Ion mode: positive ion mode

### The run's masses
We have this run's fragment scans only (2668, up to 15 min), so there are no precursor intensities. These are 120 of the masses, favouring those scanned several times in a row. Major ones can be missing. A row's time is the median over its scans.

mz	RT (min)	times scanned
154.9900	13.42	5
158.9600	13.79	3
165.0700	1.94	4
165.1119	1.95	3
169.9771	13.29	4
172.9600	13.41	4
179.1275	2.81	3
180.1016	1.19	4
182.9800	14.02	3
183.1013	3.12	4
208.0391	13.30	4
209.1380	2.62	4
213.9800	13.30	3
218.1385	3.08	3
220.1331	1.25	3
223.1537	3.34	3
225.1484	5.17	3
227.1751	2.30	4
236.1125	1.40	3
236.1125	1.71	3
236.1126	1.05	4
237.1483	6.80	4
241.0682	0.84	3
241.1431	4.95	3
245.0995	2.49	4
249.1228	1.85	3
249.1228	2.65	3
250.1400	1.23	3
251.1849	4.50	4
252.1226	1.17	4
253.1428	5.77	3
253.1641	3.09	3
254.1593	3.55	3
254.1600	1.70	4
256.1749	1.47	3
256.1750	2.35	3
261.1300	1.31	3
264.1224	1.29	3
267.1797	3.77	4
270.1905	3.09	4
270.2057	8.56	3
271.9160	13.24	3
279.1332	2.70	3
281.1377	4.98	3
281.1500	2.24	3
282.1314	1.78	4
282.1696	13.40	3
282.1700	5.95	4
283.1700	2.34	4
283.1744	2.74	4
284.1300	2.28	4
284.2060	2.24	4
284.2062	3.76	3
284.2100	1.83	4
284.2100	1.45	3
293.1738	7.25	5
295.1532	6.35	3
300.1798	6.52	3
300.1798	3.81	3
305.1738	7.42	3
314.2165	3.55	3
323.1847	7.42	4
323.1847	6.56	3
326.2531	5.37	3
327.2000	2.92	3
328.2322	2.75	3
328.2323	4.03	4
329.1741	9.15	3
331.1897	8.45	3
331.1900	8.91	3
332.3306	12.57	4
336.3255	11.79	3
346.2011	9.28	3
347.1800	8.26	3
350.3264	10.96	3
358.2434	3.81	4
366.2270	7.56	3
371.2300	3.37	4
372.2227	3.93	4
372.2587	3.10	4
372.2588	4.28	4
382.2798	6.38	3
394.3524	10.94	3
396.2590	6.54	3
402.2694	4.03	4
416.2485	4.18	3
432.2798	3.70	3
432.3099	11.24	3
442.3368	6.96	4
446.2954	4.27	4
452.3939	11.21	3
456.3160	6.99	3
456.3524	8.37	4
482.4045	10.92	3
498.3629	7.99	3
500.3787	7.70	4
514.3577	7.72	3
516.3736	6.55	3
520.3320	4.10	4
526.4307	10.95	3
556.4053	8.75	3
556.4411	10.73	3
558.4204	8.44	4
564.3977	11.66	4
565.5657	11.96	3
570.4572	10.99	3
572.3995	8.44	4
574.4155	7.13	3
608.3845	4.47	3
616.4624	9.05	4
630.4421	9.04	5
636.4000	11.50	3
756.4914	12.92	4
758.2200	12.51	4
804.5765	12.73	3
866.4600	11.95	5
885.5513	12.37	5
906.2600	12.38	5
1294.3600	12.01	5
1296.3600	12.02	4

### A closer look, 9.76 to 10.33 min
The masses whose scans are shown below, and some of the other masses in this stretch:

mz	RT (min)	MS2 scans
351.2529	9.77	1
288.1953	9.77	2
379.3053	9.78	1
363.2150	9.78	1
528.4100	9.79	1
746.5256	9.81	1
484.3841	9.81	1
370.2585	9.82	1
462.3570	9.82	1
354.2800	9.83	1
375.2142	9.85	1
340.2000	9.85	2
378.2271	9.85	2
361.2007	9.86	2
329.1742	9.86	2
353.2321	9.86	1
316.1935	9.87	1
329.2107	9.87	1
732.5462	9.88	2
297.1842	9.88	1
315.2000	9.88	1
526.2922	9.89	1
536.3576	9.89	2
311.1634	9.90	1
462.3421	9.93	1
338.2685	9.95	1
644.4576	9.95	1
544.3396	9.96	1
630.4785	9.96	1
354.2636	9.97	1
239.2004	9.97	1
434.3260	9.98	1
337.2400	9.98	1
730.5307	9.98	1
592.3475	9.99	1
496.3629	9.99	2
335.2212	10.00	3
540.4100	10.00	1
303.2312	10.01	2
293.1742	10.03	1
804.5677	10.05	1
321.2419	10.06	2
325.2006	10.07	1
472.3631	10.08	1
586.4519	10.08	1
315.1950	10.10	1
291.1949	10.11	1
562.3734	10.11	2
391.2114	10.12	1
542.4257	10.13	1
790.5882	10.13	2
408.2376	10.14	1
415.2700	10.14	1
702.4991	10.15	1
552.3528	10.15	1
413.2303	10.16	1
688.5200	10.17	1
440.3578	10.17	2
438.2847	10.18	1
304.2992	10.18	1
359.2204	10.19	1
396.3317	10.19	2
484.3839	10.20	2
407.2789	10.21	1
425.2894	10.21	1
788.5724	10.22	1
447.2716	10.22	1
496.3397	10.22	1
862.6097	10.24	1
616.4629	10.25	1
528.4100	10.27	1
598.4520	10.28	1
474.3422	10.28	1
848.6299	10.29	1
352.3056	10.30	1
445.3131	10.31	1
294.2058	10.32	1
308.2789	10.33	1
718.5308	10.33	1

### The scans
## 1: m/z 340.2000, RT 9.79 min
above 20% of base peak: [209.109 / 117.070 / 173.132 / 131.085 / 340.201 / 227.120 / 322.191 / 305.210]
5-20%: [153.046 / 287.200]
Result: Small ions: 173.132 C13H17+, 131.085 C10H11+, 117.070 C9H9+.

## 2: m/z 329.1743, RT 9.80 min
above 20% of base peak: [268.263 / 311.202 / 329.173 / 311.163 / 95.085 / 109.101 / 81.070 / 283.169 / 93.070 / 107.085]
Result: Ion formula C20H25O4+; adduct and structure open. This scan alone may not settle the call.
Fragment ions: 81.070 C6H9+; 93.070 C7H9+; 95.085 C7H11+; 107.085 C8H11+; 109.101 C8H13+; 283.169 C19H23O2+ (loss of CH2O2); 311.163 C20H23O3+ (loss of H2O); 329.173 C20H25O4+ (precursor)

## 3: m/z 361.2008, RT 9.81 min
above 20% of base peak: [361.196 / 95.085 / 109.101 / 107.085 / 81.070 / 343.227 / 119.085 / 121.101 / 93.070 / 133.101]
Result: Ion formula C21H29O5+; adduct and structure open.
Fragment ions: 81.070 C6H9+; 93.070 C7H9+; 95.085 C7H11+; 107.085 C8H11+; 109.101 C8H13+; 119.085 C9H11+; 361.196 C21H29O5+ (precursor)

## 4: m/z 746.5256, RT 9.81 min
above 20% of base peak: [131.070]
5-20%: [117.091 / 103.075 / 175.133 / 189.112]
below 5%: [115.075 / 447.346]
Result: Ion C36H76NO14+, likely [M+NH4]+ of C36H72O14; structure open.
Fragment ions: 103.075 C5H11O2+; 117.091 C6H13O2+; 131.070 C6H11O3+; 175.133 C9H19O3+; 189.112 C9H17O4+
Possible structures for C36H72O14 [M+NH4]+ (probability): CC(O)COC(C)COC(C)COC(C)COC(C)COC(C)COC(C)COC(C)COC(C)COC(C)COC(C)COC(C)C(=O)O (in silico): 0.10; CC(O)COC(C)COC(C)COC(C)COC(C)COC(C)COC(C)COC(C)COC(C)COC(C)COC(C)COCCC(=O)O: 0.05; something else: 0.85

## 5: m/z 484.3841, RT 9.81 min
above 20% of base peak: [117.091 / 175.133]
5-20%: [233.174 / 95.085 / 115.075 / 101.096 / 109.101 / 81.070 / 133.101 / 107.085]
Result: Small ions: 117.091 C6H13O2+, 115.075 C6H11O2+, 109.101 C8H13+, 107.085 C8H11+, 101.096 C6H13O+, 95.085 C7H11+, 81.070 C6H9+.

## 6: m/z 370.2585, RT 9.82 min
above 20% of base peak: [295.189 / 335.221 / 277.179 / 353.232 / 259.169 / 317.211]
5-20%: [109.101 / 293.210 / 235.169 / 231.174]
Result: Ion C20H36NO5+, likely [M+NH4]+ of C20H32O5; structure open.
Fragment ions: 109.101 C8H13+; 235.169 C15H23O2+ (loss of C5H13NO3); 259.169 C17H23O2+; 277.179 C17H25O3+; 293.210 C18H29O3+ (loss of C2H7NO2); 295.189 C17H27O4+ (loss of C3H9NO); 317.211 C20H29O3+ (loss of 2 H2O + NH3); 335.221 C20H31O4+ (loss of H2O + NH3); 353.232 C20H33O5+ (loss of NH3)

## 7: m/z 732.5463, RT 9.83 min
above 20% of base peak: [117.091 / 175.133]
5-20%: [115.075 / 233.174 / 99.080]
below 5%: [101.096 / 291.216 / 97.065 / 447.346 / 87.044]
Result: Likely PPG (12), CC(O)COC(C)COC(C)COC(C)COC(C)COC(C)COC(C)COC(C)COC(C)COC(C)COC(C)COC(C)CO (C36H74O13, [M+NH4]+). Likely class: Organooxygen compounds.
Fragment ions: 99.080 C6H11O+; 101.096 C6H13O+; 115.075 C6H11O2+; 117.091 C6H13O2+; 175.133 C9H19O3+; 233.174 C12H25O4+
Possible structures for C36H74O13 [M+NH4]+ (probability): PPG (12), CC(O)COC(C)COC(C)COC(C)COC(C)COC(C)COC(C)COC(C)COC(C)COC(C)COC(C)COC(C)CO: 0.89; something else: 0.11

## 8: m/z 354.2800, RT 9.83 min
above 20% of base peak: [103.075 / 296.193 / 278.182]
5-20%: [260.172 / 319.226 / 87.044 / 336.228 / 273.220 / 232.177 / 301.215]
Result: Small ions: 103.075 C5H11O2+, 87.044 C4H7O2+.

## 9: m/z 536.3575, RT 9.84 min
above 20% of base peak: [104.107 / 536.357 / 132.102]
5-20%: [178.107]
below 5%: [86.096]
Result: Ion formula C30H50NO7+; adduct and structure open. This scan alone may not settle the call.
Fragment ions: 86.096 C5H12N+; 104.107 C5H14NO+; 132.102 C6H14NO2+; 178.107 C7H16NO4+; 536.357 C30H50NO7+ (precursor)

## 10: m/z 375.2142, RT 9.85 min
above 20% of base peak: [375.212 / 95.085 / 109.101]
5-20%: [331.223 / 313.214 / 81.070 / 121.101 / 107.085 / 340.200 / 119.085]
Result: Ion formula probably C20H32NaO5+.
Fragment ions: 81.070 C6H9+; 95.085 C7H11+; 107.085 C8H11+; 109.101 C8H13+; 119.085 C9H11+; 313.214 C19H30NaO2+ (loss of CH2O3); 331.223 C19H32NaO3+ (loss of CO2); 375.212 C20H32NaO5+ (precursor)

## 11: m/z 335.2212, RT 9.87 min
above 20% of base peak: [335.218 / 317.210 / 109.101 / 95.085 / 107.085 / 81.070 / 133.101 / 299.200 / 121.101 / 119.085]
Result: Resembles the [M+H]+ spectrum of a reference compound (CC1=C(CCC(C)CC(=O)O)C2(C)CCCC(C)(C)C2C(=O)C1, m/z 321.2424); the precursor differs by +O -H2. (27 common, 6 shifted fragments) Formula C20H30O4, [M+H]+. The link is tentative.
Fragment ions: 81.070 C6H9+; 95.085 C7H11+; 107.085 C8H11+; 109.101 C8H13+; 119.085 C9H11+; 299.200 C20H27O2+ (loss of 2 H2O); 317.210 C20H29O3+ (loss of H2O); 335.218 C20H31O4+ (precursor)

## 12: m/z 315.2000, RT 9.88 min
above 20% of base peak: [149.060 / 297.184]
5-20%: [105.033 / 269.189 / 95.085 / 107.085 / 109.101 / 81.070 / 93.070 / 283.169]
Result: Reads as calcium adduct ion (CaC16H34NCl+).

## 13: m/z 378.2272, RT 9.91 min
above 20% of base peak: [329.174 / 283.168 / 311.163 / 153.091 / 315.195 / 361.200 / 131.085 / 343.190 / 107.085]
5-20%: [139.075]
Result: Ion C21H32NO5+, likely [M+NH4]+ of C21H28O5; structure open.
Fragment ions: 107.085 C8H11+; 131.085 C10H11+; 139.075 C8H11O2+; 153.091 C9H13O2+; 283.168 C19H23O2+; 311.163 C20H23O3+; 315.195 C20H27O3+ (loss of CH5NO2); 329.174 C20H25O4+; 343.190 C21H27O4+ (loss of H2O + NH3); 361.200 C21H29O5+ (loss of NH3)

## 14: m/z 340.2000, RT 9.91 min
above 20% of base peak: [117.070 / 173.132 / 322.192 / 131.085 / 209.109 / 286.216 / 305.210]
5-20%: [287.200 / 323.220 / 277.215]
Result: Small ions: 173.132 C13H17+, 131.085 C10H11+, 117.070 C9H9+.

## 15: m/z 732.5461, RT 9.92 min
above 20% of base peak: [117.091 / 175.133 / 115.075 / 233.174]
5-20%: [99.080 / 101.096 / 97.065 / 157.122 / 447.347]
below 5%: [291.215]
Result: [M+NH4]+ of C36H74O13; best candidate, uncertain: PPG (12), CC(O)COC(C)COC(C)COC(C)COC(C)COC(C)COC(C)COC(C)COC(C)COC(C)COC(C)COC(C)CO.
Fragment ions: 97.065 C6H9O+; 99.080 C6H11O+; 101.096 C6H13O+; 115.075 C6H11O2+; 117.091 C6H13O2+; 157.122 C9H17O2+; 175.133 C9H19O3+; 233.174 C12H25O4+; 291.215 C15H31O5+
Possible structures for C36H74O13 [M+NH4]+ (probability): PPG (12), CC(O)COC(C)COC(C)COC(C)COC(C)COC(C)COC(C)COC(C)COC(C)COC(C)COC(C)COC(C)CO: 0.68; OCCCOCCCOCCCOCCCOCCCOCCCOCCCOCCCOCCCOCCCOCCCOCCCO: 0.05; something else: 0.27

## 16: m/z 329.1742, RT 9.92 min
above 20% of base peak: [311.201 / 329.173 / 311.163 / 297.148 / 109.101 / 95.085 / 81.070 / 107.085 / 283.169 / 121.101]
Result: Ion formula C20H25O4+; adduct and structure open.
Fragment ions: 81.070 C6H9+; 95.085 C7H11+; 107.085 C8H11+; 109.101 C8H13+; 283.169 C19H23O2+ (loss of CH2O2); 297.148 C19H21O3+ (loss of CH4O); 311.163 C20H23O3+ (loss of H2O); 329.173 C20H25O4+ (precursor)

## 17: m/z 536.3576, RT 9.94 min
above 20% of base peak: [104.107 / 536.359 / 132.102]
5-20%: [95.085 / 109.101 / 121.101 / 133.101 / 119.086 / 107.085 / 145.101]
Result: [M+H]+ of C30H49NO7; probably LDGCC 20:5, CCC=CCC=CCC=CCC=CCC=CCCCC(=O)OCC(O)COC(OCC[N+](C)(C)C)C(=O)[O-] or a near isomer.
Fragment ions: 95.085 C7H11+; 104.107 C5H14NO+; 107.085 C8H11+; 109.101 C8H13+; 119.086 C9H11+; 132.102 C6H14NO2+; 536.359 C30H50NO7+ (precursor)
Possible structures for C30H49NO7 [M+H]+ (probability): LDGCC 20:5, CCC=CCC=CCC=CCC=CCC=CCCCC(=O)OCC(O)COC(OCC[N+](C)(C)C)C(=O)[O-]: 0.23; something else: 0.77

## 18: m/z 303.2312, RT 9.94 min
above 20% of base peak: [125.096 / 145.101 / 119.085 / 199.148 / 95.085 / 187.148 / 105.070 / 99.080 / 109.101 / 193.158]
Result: Ion formula C20H31O2+; adduct and structure open.
Fragment ions: 95.085 C7H11+; 99.080 C6H11O+; 105.070 C8H9+ (loss of C12H22O2); 109.101 C8H13+ (loss of C12H18O2); 119.085 C9H11+ (loss of C11H20O2); 125.096 C8H13O+ (loss of C12H18O); 187.148 C14H19+ (loss of C6H12O2); 193.158 C13H21O+ (loss of C7H10O); 199.148 C15H19+ (loss of C5H12O2)

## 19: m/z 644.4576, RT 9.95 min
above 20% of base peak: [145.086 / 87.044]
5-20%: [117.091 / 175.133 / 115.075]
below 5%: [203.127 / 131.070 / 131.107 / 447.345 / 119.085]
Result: Ion C31H66NO12+, likely [M+NH4]+ of C31H62O12; structure open.
Fragment ions: 87.044 C4H7O2+; 115.075 C6H11O2+; 117.091 C6H13O2+; 131.070 C6H11O3+; 175.133 C9H19O3+; 203.127 C10H19O4+

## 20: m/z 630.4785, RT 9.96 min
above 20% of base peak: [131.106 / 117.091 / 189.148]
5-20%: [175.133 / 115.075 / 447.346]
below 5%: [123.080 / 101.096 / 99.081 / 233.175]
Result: Ion C31H68NO11+, likely [M+NH4]+ of C31H64O11; structure open. This scan alone may not settle the call.
Fragment ions: 99.081 C6H11O+; 101.096 C6H13O+; 115.075 C6H11O2+; 117.091 C6H13O2+; 123.080 C8H11O+; 131.106 C7H15O2+; 175.133 C9H19O3+; 189.148 C10H21O3+; 233.175 C12H25O4+

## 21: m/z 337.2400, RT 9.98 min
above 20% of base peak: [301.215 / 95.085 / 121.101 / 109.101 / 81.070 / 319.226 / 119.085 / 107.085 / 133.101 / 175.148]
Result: Small ions: 119.085 C9H11+, 109.101 C8H13+, 107.085 C8H11+, 95.085 C7H11+, 81.070 C6H9+.

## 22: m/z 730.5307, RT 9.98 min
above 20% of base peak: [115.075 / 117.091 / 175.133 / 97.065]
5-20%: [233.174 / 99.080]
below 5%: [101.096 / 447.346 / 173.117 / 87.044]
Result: Ion C36H76NO13+, likely [M+NH4]+ of C36H72O13; structure open.
Fragment ions: 97.065 C6H9O+; 99.080 C6H11O+; 101.096 C6H13O+; 115.075 C6H11O2+; 117.091 C6H13O2+; 175.133 C9H19O3+; 233.174 C12H25O4+
Possible structures for C36H72O13 [M+NH4]+ (probability): CC(O)COC(C)COC(C)COC(C)COC(C)COC(C)COC(C)COC(C)COC(C)COC(C)COC(C)COCC1CO1 (in silico): 0.11; something else: 0.89

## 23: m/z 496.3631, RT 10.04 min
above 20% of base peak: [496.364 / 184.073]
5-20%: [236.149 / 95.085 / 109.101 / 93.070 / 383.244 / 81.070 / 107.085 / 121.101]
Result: lyso-DGTS or lyso-DGTA betaine lipid; LDGTS 18:3; C28H49NO6; [M+H]+. Double-bond position and branching are not determined.
Fragment ions: 81.070 C6H9+; 93.070 C7H9+; 95.085 C7H11+; 107.085 C8H11+; 109.101 C8H13+; 236.149 C10H22NO5+; 496.364 C28H50NO6+ (precursor)

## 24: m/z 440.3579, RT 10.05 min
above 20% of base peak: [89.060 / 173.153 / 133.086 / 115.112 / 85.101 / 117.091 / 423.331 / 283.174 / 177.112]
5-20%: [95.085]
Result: Ion C22H50NO7+, likely [M+NH4]+ of C22H46O7; structure open. Likely class: Organooxygen compounds.
Fragment ions: 85.101 C6H13+; 89.060 C4H9O2+; 95.085 C7H11+; 115.112 C7H15O+; 117.091 C6H13O2+; 173.153 C10H21O2+; 177.112 C8H17O4+; 283.174 C12H27O7+ (loss of C10H23N); 423.331 C22H47O7+ (loss of NH3)
Possible structures for C22H46O7 [M+NH4]+ (probability): CCCCOCC(C)OCC(C)OCC(C)OCC(C)OCC(C)OCC(C)O: 0.24; CCCCOC(C)COC(C)COC(C)COC(C)COC(C)COC(C)CO: 0.07; something else: 0.69

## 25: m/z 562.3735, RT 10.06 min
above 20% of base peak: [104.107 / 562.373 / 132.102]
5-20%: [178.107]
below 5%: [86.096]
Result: Tentatively LDGCC 22:6, CCC=CCC=CCC=CCC=CCC=CCC=CCCC(=O)OCC(O)COC(OCC[N+](C)(C)C)C(=O)[O-] or a related isomer (C32H51NO7, [M+H]+). Likely class: Glycerolipids.
Fragment ions: 86.096 C5H12N+; 104.107 C5H14NO+; 132.102 C6H14NO2+; 178.107 C7H16NO4+; 562.373 C32H52NO7+ (precursor)

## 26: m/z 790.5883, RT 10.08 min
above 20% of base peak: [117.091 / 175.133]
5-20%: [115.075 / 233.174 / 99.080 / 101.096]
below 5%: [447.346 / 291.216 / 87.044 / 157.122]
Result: Likely CC(O)COC(C)COC(C)COC(C)COC(C)COC(C)COC(C)COC(C)COC(C)COC(C)COC(C)COC(C)COC(C)CO (C39H80O14, [M+NH4]+). Likely class: Organooxygen compounds.
Fragment ions: 99.080 C6H11O+; 101.096 C6H13O+; 115.075 C6H11O2+; 117.091 C6H13O2+; 175.133 C9H19O3+; 233.174 C12H25O4+
Possible structures for C39H80O14 [M+NH4]+ (probability): CC(O)COC(C)COC(C)COC(C)COC(C)COC(C)COC(C)COC(C)COC(C)COC(C)COC(C)COC(C)COC(C)CO: 0.76; something else: 0.24

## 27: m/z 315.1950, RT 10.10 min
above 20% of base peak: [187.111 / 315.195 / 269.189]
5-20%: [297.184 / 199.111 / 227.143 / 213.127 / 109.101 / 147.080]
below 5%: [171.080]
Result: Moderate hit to 1,4a-dimethyl-9-oxo-7-propan-2-yl-3,4,10,10a-tetrahydro-2H-phenanthrene-1-carboxylic acid, c1c(C(C)C)ccc2c1C(=O)CC1C(C)(C(=O)O)CCCC21C; C20H26O3 as [M+H]+. The formula is firmer than the structure. Compound class: Lipids and lipid-like molecules > Prenol lipids.
Fragment ions: 147.080 C10H11O+ (loss of C10H16O2); 171.080 C12H11O+ (loss of C8H16O2); 187.111 C13H15O+ (loss of C7H12O2); 199.111 C14H15O+ (loss of C6H12O2); 213.127 C15H17O+ (loss of C5H10O2); 227.143 C16H19O+ (loss of C4H8O2); 269.189 C19H25O+ (loss of CH2O2); 315.195 C20H27O3+ (precursor)

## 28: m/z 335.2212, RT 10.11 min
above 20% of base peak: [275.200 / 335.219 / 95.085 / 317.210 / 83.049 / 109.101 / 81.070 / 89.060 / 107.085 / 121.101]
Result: Ion C20H31O4+, likely [M+H]+ of C20H30O4; structure open.
Fragment ions: 81.070 C6H9+; 83.049 C5H7O+; 95.085 C7H11+; 107.085 C8H11+; 109.101 C8H13+; 275.200 C18H27O2+ (loss of C2H4O2); 317.210 C20H29O3+ (loss of H2O); 335.219 C20H31O4+ (precursor)

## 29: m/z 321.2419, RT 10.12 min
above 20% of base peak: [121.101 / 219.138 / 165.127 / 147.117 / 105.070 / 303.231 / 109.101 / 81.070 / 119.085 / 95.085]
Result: Ion formula C20H33O3+; adduct and structure open.
Fragment ions: 81.070 C6H9+; 95.085 C7H11+; 105.070 C8H9+; 109.101 C8H13+; 119.085 C9H11+; 147.117 C11H15+ (loss of C9H18O3); 165.127 C11H17O+ (loss of C9H16O2); 219.138 C14H19O2+ (loss of C6H14O); 303.231 C20H31O2+ (loss of H2O)

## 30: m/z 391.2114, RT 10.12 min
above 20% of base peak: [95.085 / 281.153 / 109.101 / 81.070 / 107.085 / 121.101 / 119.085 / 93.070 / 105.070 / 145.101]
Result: Ion formula C22H31O6+; adduct and structure open.
Fragment ions: 81.070 C6H9+; 93.070 C7H9+; 95.085 C7H11+; 105.070 C8H9+; 107.085 C8H11+; 109.101 C8H13+; 119.085 C9H11+; 281.153 C19H21O2+

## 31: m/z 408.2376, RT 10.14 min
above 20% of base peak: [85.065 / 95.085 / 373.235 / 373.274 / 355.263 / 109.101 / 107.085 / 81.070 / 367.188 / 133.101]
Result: Ion C22H34NO6+, likely [M+NH4]+ of C22H30O6; structure open.
Fragment ions: 81.070 C6H9+; 85.065 C5H9O+; 95.085 C7H11+; 107.085 C8H11+; 109.101 C8H13+

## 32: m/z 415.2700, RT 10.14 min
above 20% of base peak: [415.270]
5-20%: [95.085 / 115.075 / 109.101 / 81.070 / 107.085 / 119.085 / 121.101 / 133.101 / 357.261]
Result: Small ions: 119.085 C9H11+, 115.075 C6H11O2+, 109.101 C8H13+, 107.085 C8H11+, 95.085 C7H11+, 81.070 C6H9+. Formula candidates: C23H35N4O3+, score 0.44; C22H39O7+, score 0.09.

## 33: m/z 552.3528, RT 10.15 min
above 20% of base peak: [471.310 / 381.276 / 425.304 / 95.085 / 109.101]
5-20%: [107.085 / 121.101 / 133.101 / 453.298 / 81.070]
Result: Ion C30H50NO8+, likely [M+NH4]+ of C30H46O8; structure open.
Fragment ions: 81.070 C6H9+; 95.085 C7H11+; 107.085 C8H11+; 109.101 C8H13+; 425.304 C28H41O3+; 453.298 C29H41O4+; 471.310 C29H43O5+

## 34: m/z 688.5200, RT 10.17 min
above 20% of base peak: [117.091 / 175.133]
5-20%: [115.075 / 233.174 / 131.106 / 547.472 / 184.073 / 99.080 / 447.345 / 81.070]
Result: Ion C34H74NO12+, likely [M+NH4]+ of C34H70O12; structure open.
Fragment ions: 81.070 C6H9+; 99.080 C6H11O+; 115.075 C6H11O2+; 117.091 C6H13O2+; 131.106 C7H15O2+; 175.133 C9H19O3+; 233.174 C12H25O4+
Possible structures for C34H70O12 [M+NH4]+ (probability): COCC(C)OCC(C)OCC(C)OCC(C)OCC(C)OCC(C)OCC(C)OCC(C)OCC(C)OCC(C)OCC(C)O (in silico): 0.09; COC(C)COC(C)COC(C)COC(C)COC(C)COC(C)COC(C)COC(C)COC(C)COC(C)COC(C)CO (in silico): 0.04; something else: 0.87

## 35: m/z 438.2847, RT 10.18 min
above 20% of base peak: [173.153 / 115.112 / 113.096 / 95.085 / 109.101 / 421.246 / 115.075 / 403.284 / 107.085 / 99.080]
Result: Ion C24H40NO6+, likely [M+NH4]+ of C24H36O6; structure open.
Fragment ions: 95.085 C7H11+; 99.080 C6H11O+; 107.085 C8H11+; 109.101 C8H13+; 113.096 C7H13O+; 115.075 C6H11O2+; 115.112 C7H15O+; 173.153 C10H21O2+

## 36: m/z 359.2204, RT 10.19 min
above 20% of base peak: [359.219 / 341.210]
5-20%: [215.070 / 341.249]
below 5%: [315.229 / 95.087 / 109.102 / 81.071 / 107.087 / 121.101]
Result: Ion formula C22H31O4+; adduct and structure open.
Fragment ions: 215.070 C13H11O3+ (loss of C9H20O); 341.210 C22H29O3+ (loss of H2O); 359.219 C22H31O4+ (precursor)
Possible structures for C22H30O4 [M+H]+ (probability): delta(9)-Tetrahydrocannabinolic acid, CCCCCc1cc2c(c(O)c1C(=O)O)C1C=C(C)CCC1C(C)(C)O2: 0.07; Canrenoic acid, CC12CCC(=O)C=C1C=CC1C2CCC2(C)C1CCC2(O)CCC(=O)O: 0.06; Thca-b, CCCCCc1cc(O)c2c(c1C(=O)O)OC(C)(C)C1CCC(C)=CC21: 0.05; something else: 0.82

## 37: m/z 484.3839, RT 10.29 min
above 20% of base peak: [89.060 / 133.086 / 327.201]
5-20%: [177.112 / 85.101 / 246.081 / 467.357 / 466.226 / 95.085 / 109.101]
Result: Ion C24H54NO8+, likely [M+NH4]+ of C24H50O8; structure open. Likely class: Organooxygen compounds.
Fragment ions: 85.101 C6H13+; 89.060 C4H9O2+; 95.085 C7H11+; 109.101 C8H13+; 177.112 C8H17O4+; 327.201 C14H31O8+ (loss of C10H23N); 467.357 C24H51O8+ (loss of NH3)
Possible structures for C24H50O8 [M+NH4]+ (probability): CCCCCCCCCCOCCOCCOCCOCCOCCOCCOCCO: 0.50; something else: 0.50

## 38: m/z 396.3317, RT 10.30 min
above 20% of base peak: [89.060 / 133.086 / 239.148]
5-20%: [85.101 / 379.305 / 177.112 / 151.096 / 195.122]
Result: Ion C20H46NO6+, likely [M+NH4]+ of C20H42O6; structure open. Likely class: Organooxygen compounds.
Fragment ions: 85.101 C6H13+; 89.060 C4H9O2+; 151.096 C6H15O4+; 177.112 C8H17O4+; 195.122 C8H19O5+; 239.148 C10H23O6+ (loss of C10H23N); 379.305 C20H43O6+ (loss of NH3)
Possible structures for C20H42O6 [M+NH4]+ (probability): 2-[2-[2-[2-(2-decoxyethoxy)ethoxy]ethoxy]ethoxy]ethanol, CCCCCCCCCCOCCOCCOCCOCCOCCO: 0.52; CCCCC(C)CCCCOCCOCCOCCOCCOCCO: 0.06; CCCCCCC(C)CCOCCOCCOCCOCCOCCO: 0.05; CC(C)CCCCCCCOCCOCCOCCOCCOCCO: 0.04; CCCCCC(C)CCCOCCOCCOCCOCCOCCO: 0.04; something else: 0.29

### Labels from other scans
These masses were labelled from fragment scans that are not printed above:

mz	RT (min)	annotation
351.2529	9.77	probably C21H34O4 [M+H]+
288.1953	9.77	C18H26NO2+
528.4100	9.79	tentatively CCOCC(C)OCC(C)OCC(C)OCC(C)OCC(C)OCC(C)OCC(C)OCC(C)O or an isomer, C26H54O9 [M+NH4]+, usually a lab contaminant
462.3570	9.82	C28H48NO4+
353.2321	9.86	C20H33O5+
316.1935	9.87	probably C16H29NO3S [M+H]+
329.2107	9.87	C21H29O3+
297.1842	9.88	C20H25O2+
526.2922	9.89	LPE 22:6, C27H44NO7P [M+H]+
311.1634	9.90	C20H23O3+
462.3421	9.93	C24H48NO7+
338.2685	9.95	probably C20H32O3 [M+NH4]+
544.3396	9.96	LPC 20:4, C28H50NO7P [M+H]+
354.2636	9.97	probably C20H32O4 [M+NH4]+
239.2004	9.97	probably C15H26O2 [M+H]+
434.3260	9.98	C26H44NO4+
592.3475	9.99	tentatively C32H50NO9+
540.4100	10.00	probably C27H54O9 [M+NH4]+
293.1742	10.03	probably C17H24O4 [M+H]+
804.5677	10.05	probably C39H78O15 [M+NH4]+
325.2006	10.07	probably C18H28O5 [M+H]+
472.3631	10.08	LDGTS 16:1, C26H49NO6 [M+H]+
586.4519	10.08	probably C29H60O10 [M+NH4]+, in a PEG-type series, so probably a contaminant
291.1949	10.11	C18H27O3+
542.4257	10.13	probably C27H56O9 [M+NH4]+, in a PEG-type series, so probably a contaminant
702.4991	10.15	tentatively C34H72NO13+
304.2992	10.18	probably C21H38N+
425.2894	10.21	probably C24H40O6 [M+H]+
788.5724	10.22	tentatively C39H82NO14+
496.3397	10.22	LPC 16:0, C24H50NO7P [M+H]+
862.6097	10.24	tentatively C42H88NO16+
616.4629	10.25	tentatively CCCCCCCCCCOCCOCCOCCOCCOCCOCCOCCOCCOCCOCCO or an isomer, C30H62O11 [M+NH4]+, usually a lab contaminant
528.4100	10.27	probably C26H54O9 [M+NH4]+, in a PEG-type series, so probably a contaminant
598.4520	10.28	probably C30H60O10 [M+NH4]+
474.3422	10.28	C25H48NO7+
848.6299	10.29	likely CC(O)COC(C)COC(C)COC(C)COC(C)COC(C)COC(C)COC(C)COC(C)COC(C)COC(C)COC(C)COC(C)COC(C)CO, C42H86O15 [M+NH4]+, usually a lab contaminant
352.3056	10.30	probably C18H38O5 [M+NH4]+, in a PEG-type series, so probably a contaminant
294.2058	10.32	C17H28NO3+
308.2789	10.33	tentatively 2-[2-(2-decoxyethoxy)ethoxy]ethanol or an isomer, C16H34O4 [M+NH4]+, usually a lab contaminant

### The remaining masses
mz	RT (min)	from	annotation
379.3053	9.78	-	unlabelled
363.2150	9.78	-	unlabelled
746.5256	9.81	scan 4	probably C36H72O14 [M+NH4]+
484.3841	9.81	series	probably an ethoxylated polymer, in a series 44.026 Da apart in neutral mass
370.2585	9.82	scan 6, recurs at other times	probably C20H32O5 [M+NH4]+ (perhaps background, or a peak's tail)
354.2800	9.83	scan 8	unlabelled
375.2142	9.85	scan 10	tentatively C20H32NaO5+
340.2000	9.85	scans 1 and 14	unlabelled
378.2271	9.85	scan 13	probably C21H28O5 [M+NH4]+
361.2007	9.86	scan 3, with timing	probably [M+H]+ of the molecule that gives 378.2271 (C21H28O5)
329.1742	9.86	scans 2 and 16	probably C20H25O4+
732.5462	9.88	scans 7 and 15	likely PPG (12), C36H74O13 [M+NH4]+, usually a lab contaminant
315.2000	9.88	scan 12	probably a calcium adduct ion
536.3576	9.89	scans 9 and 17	likely LDGCC 20:5 or an isomer, C30H49NO7 [M+H]+
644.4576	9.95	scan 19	probably C31H62O12 [M+NH4]+
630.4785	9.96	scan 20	probably C31H64O11 [M+NH4]+, in a PEG-type series, so probably a contaminant
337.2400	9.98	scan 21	unlabelled
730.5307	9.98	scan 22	probably C36H72O13 [M+NH4]+
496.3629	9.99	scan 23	LDGTS 18:3, C28H49NO6 [M+H]+
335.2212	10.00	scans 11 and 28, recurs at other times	probably C20H30O4 [M+H]+ (perhaps background, or a peak's tail)
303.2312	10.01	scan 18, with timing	probably [M+H-H2O]+ of the molecule that gives 338.2685 (C20H32O3)
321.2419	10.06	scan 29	C20H33O3+
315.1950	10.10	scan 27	tentatively 1,4a-dimethyl-9-oxo-7-propan-2-yl-3,4,10,10a-tetrahydro-2H-phenanthrene-1-carboxylic acid or an isomer, C20H26O3 [M+H]+
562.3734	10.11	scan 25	tentatively LDGCC 22:6 or an isomer, C32H51NO7 [M+H]+
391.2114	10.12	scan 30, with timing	probably [M+H]+ of the molecule that gives 408.2376 (C22H30O6)
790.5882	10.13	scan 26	likely CC(O)COC(C)COC(C)COC(C)COC(C)COC(C)COC(C)COC(C)COC(C)COC(C)COC(C)COC(C)COC(C)CO, C39H80O14 [M+NH4]+, usually a lab contaminant
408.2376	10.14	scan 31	probably C22H30O6 [M+NH4]+
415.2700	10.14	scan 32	unlabelled
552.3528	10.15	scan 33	probably C30H46O8 [M+NH4]+
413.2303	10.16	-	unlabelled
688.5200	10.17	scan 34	probably C34H70O12 [M+NH4]+
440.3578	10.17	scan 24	probably C22H46O7 [M+NH4]+, in a PEG-type series, so probably a contaminant
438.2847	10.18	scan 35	probably C24H36O6 [M+NH4]+
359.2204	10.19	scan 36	C22H31O4+
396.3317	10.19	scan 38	probably C20H42O6 [M+NH4]+, in a PEG-type series, so probably a contaminant
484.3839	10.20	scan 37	probably C24H50O8 [M+NH4]+, in a PEG-type series, so probably a contaminant
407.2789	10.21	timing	probably [M+H-H2O]+ of the molecule that gives 425.2894 (C24H40O6)
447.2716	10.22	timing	probably [M+Na]+ of the molecule that gives 425.2894 (C24H40O6)
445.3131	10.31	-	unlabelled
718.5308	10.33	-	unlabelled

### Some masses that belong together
- At 9.85 min, 2 masses probably come from one molecule, C21H28O5: 378.2271 [M+NH4]+ and 361.2007 [M+H]+.
- At 9.95 min, 2 masses probably come from one molecule, C20H32O3: 338.2685 [M+NH4]+ and 303.2312 [M+H-H2O]+.
- At 10.14 min, 2 masses probably come from one molecule, C22H30O6: 408.2376 [M+NH4]+ and 391.2114 [M+H]+.
- At 10.21 min, 3 masses probably come from one molecule, C24H40O6: 425.2894 [M+H]+, 447.2716 [M+Na]+ and 407.2789 [M+H-H2O]+.